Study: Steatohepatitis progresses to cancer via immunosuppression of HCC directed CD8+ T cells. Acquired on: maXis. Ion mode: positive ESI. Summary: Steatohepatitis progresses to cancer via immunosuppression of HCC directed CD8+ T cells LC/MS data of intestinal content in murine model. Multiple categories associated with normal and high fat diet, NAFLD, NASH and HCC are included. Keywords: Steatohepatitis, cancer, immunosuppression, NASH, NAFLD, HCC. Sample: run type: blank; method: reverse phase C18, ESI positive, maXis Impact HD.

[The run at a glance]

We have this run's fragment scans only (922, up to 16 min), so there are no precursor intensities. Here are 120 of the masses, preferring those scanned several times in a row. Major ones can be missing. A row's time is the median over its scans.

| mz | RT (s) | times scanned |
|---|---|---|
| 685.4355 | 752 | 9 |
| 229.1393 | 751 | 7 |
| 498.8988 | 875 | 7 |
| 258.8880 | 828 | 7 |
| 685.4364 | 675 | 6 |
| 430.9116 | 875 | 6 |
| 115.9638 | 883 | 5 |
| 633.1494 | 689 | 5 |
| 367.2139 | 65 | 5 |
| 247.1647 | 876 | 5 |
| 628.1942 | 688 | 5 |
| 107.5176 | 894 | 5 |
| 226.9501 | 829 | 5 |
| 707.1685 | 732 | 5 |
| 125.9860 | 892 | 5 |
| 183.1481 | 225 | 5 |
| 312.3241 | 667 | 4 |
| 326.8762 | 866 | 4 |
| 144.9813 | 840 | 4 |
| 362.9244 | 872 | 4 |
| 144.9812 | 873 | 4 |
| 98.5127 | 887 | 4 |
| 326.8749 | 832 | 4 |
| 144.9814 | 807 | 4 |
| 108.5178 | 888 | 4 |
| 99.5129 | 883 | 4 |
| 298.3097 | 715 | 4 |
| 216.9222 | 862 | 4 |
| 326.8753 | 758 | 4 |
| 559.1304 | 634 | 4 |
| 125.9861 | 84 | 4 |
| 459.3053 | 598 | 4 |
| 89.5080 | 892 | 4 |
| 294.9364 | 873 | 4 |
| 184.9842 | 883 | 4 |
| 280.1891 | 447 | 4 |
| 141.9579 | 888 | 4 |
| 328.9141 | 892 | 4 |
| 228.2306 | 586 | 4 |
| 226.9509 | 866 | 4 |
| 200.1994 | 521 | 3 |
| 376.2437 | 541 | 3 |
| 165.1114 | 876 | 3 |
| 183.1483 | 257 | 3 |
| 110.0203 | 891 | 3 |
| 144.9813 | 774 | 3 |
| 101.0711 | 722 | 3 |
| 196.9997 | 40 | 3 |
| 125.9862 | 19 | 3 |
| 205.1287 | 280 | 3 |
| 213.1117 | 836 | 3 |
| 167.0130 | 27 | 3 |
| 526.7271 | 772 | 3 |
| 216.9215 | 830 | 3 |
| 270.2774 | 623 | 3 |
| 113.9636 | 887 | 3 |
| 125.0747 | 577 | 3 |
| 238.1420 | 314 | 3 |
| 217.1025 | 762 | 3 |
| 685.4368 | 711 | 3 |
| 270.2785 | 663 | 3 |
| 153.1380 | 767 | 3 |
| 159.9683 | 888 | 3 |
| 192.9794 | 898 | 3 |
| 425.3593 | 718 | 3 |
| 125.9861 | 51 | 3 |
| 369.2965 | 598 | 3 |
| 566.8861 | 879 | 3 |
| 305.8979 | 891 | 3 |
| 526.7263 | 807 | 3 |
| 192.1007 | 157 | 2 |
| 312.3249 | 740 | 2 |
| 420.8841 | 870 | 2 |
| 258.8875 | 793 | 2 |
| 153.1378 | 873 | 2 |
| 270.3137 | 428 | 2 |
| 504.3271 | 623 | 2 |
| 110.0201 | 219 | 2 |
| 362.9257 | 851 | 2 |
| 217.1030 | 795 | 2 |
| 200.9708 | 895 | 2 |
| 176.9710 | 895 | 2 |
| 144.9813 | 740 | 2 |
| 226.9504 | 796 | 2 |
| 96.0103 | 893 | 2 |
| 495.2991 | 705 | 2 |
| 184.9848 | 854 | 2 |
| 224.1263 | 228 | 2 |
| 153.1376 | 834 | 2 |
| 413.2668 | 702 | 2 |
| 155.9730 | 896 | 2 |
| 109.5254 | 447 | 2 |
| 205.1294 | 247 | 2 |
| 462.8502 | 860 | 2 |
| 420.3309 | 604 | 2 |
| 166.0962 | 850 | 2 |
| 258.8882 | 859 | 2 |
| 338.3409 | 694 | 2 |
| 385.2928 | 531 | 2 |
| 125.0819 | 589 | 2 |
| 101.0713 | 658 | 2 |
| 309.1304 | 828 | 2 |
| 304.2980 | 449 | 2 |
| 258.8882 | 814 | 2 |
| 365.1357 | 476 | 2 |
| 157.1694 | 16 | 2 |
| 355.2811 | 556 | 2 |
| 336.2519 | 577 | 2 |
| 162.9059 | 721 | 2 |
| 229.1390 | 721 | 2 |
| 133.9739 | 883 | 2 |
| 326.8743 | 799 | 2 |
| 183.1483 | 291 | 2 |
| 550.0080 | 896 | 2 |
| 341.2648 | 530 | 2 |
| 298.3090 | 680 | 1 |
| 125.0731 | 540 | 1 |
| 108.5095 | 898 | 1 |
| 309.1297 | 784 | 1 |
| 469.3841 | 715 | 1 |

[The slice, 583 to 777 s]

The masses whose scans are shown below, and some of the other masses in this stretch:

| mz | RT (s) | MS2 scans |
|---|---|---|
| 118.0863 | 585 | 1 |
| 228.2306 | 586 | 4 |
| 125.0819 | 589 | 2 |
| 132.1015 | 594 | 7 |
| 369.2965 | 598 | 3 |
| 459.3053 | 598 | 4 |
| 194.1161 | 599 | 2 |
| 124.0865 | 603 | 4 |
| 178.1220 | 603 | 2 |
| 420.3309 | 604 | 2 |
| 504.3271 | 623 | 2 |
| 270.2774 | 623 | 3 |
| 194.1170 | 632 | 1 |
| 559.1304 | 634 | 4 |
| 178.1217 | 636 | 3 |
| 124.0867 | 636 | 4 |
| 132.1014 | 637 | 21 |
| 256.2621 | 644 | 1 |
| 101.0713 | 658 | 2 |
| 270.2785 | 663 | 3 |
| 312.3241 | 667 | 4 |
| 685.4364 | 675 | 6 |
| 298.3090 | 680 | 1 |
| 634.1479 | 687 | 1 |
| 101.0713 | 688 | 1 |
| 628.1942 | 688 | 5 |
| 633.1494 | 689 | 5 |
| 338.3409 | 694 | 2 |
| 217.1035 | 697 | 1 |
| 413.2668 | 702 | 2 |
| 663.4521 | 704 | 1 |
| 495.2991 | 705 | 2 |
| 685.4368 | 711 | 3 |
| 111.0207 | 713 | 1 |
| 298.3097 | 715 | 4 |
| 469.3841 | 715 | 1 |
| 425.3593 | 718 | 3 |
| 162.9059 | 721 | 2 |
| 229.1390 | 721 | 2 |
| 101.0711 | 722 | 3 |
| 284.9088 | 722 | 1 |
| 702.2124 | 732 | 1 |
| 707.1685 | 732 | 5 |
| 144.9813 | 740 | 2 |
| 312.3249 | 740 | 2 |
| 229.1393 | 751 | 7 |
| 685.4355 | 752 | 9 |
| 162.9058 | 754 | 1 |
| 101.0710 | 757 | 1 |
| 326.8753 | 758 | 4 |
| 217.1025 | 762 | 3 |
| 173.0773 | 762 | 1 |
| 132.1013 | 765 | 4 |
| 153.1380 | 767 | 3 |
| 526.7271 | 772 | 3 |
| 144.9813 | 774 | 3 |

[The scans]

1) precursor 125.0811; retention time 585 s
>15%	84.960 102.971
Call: Best ion formula, uncertain: C5H9N4+. This scan alone may not settle the call.

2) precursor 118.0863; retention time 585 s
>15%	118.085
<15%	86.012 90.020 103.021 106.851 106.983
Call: Best ion formula, uncertain: C5H12NO2+.

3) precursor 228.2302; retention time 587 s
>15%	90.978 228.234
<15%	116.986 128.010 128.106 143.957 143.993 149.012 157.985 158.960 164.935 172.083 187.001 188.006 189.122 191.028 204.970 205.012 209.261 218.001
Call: Best ion formula, uncertain: C14H30NO+. This scan alone may not settle the call.

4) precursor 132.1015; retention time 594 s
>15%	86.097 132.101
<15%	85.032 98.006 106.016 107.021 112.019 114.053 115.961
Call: Likely formula C6H13NO2 ([M+H]+, ion C6H14NO2+). Likely class: Carboxylic acids and derivatives. This scan alone may not settle the call.
Peaks:
86.097 C5H12N+ (CH2O2 lost)
132.101 precursor
Chance of each structure for C6H13NO2 [M+H]+:
Isoleucine, CCC(C)C(N)C(=O)O, p=27%
Leucine, CC(C)CC(N)C(=O)O, p=4%
none of these, p=69%

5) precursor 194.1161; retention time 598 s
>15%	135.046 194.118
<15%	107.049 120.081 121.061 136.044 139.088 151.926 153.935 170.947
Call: Ion formula C11H16NO2+; adduct and structure open. This scan alone may not settle the call.

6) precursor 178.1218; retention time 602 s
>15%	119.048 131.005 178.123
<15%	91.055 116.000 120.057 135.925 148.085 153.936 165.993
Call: Ion formula C11H16NO+; adduct and structure open. This scan alone may not settle the call.

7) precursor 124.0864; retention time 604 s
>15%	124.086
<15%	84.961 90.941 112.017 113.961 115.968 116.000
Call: Best ion formula, uncertain: C6H10N3+. This scan alone may not settle the call.

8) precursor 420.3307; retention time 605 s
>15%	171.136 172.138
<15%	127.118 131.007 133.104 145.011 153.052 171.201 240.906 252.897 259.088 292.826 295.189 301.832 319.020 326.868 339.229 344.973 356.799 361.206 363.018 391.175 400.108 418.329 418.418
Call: [M+NH4]+ of C22H42O6; best candidate, uncertain: Triethylene glycol bis(2-ethylhexanoate), CCCCC(CC)C(=O)OCCOCCOCCOC(=O)C(CC)CCCC. This scan alone may not settle the call.
Peaks:
171.136 C10H19O2+
Chance of each structure for C22H42O6 [M+NH4]+:
Triethylene glycol bis(2-ethylhexanoate), CCCCC(CC)C(=O)OCCOCCOCCOC(=O)C(CC)CCCC, p=55%
none of these, p=45%

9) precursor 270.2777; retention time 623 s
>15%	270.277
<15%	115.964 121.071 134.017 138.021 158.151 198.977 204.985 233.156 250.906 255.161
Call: Best ion formula, uncertain: C17H36NO+. This scan alone may not settle the call.

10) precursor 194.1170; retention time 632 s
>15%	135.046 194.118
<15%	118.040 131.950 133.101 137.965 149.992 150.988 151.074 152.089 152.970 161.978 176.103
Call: Ion formula C11H16NO2+; adduct and structure open. This scan alone may not settle the call.

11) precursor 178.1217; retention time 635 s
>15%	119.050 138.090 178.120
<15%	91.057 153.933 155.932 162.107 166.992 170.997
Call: Ion formula C11H16NO+; adduct and structure open. This scan alone may not settle the call.

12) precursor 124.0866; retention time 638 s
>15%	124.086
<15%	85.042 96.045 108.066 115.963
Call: Best ion formula, uncertain: C6H10N3+. This scan alone may not settle the call.

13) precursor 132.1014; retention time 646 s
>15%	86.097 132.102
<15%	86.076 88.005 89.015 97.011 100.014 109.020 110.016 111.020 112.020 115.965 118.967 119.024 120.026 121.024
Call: Tentatively Leucine, CC(C)CC(N)C(=O)O or a related isomer (C6H13NO2, [M+H]+). Likely class: Carboxylic acids and derivatives. This scan alone may not settle the call.
Peaks:
86.097 C5H12N+ (CH2O2 lost)
132.102 precursor

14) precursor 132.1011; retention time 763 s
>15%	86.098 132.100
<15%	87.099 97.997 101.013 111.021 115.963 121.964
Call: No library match. Candidate ion formulas, none certain: C6H14NO2+ 0.46. Fragments with one fitting formula: 86.098 C5H12N+. Commonly read as 86.098 (leucine or isoleucine immonium), though other structures fit.

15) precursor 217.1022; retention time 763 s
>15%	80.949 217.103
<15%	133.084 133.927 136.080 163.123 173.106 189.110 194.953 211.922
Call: Likely inorganic or metal-containing ion. This scan alone may not settle the call.

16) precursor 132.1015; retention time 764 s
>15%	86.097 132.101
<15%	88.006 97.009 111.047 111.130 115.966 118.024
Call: Tentatively Leucine, CC(C)CC(N)C(=O)O or a related isomer (C6H13NO2, [M+H]+). Likely class: Carboxylic acids and derivatives.
Peaks:
86.097 C5H12N+ (CH2O2 lost)
132.101 precursor

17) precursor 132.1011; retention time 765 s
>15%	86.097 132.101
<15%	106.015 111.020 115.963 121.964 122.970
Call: Likely formula C6H13NO2 ([M+H]+, ion C6H14NO2+). Likely class: Carboxylic acids and derivatives.
Peaks:
86.097 C5H12N+ (CH2O2 lost)
132.101 precursor
Chance of each structure for C6H13NO2 [M+H]+:
Isoleucine, CCC(C)C(N)C(=O)O, p=16%
Leucine, CC(C)CC(N)C(=O)O, p=5%
none of these, p=79%

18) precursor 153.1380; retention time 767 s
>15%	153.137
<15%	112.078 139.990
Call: Ion formula C9H17N2+; adduct and structure open. This scan alone may not settle the call.

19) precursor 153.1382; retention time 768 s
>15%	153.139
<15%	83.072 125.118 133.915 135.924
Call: Best ion formula, uncertain: C9H17N2+.

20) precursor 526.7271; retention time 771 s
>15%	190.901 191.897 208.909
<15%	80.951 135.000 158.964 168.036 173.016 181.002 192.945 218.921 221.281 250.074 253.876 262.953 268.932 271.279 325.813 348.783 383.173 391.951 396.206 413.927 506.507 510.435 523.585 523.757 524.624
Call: Likely inorganic or metal-containing ion. This scan alone may not settle the call.

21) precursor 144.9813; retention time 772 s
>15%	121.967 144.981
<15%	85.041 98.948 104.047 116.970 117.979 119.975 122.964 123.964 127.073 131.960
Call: Likely inorganic or metal-containing ion.

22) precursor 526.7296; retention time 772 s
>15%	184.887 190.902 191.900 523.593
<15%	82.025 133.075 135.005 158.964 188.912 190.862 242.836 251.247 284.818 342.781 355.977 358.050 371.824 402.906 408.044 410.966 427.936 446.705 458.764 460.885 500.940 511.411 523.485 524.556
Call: Likely inorganic or metal-containing ion. This scan alone may not settle the call.

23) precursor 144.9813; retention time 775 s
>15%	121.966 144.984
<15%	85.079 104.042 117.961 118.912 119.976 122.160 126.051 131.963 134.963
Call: Best ion formula, uncertain: C5H2N2NaS+. This scan alone may not settle the call. Much of the strong signal is not assigned to this ion.

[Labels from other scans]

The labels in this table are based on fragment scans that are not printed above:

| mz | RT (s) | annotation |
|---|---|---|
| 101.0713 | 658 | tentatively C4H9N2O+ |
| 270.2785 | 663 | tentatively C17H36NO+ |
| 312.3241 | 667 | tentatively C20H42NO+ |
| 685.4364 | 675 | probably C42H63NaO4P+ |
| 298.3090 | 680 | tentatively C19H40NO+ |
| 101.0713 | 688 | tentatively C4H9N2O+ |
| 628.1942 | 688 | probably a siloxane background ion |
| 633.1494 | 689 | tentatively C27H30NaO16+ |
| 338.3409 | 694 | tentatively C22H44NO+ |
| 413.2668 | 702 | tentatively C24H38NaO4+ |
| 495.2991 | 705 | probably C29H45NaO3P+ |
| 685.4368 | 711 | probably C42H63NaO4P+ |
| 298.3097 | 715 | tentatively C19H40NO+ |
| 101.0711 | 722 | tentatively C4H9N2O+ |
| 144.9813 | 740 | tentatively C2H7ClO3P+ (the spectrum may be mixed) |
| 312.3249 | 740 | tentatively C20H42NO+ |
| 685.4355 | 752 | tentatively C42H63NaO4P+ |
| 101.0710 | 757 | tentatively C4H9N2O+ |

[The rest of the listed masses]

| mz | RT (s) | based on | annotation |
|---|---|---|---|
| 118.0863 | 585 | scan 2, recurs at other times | tentatively C5H12NO2+ (perhaps background, or a peak's tail) |
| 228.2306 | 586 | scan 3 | tentatively C14H30NO+ |
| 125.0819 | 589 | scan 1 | tentatively C5H9N4+ |
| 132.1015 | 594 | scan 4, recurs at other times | probably C6H13NO2 [M+H]+ (perhaps background, or a peak's tail) |
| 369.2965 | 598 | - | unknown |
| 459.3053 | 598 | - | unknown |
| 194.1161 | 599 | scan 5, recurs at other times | probably C11H16NO2+ (perhaps background, or a peak's tail) |
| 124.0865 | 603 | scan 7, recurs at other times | tentatively C6H10N3+ (perhaps background, or a peak's tail) |
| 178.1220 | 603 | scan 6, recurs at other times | probably C11H16NO+ (perhaps background, or a peak's tail) |
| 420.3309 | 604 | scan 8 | tentatively Triethylene glycol bis(2-ethylhexanoate), C22H42O6 [M+NH4]+, usually a lab contaminant |
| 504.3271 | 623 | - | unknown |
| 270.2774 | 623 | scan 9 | tentatively C17H36NO+ |
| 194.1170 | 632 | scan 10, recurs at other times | probably C11H16NO2+ (perhaps background, or a peak's tail) |
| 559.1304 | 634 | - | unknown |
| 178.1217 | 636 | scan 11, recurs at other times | probably C11H16NO+ (perhaps background, or a peak's tail) |
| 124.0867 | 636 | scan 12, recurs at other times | tentatively C6H10N3+ (perhaps background, or a peak's tail) |
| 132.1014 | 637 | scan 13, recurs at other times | tentatively Leucine or an isomer, C6H13NO2 [M+H]+ (perhaps background, or a peak's tail) |
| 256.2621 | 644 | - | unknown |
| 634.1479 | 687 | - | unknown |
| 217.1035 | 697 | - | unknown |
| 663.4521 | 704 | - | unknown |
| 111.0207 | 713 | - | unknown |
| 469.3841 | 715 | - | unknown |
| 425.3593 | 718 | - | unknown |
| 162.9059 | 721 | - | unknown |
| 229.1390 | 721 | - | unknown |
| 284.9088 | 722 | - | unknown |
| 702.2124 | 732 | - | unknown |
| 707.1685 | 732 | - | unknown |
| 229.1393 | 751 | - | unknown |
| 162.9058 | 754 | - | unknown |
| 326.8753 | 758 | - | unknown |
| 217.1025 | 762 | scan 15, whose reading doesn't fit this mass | unknown |
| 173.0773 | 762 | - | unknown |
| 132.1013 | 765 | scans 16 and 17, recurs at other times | tentatively Leucine or an isomer, C6H13NO2 [M+H]+ (perhaps background, or a peak's tail) |
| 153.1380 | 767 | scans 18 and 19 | probably C9H17N2+ |
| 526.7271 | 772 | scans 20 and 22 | probably an inorganic or metal-containing ion |
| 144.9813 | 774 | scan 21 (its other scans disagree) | probably an inorganic or metal-containing ion |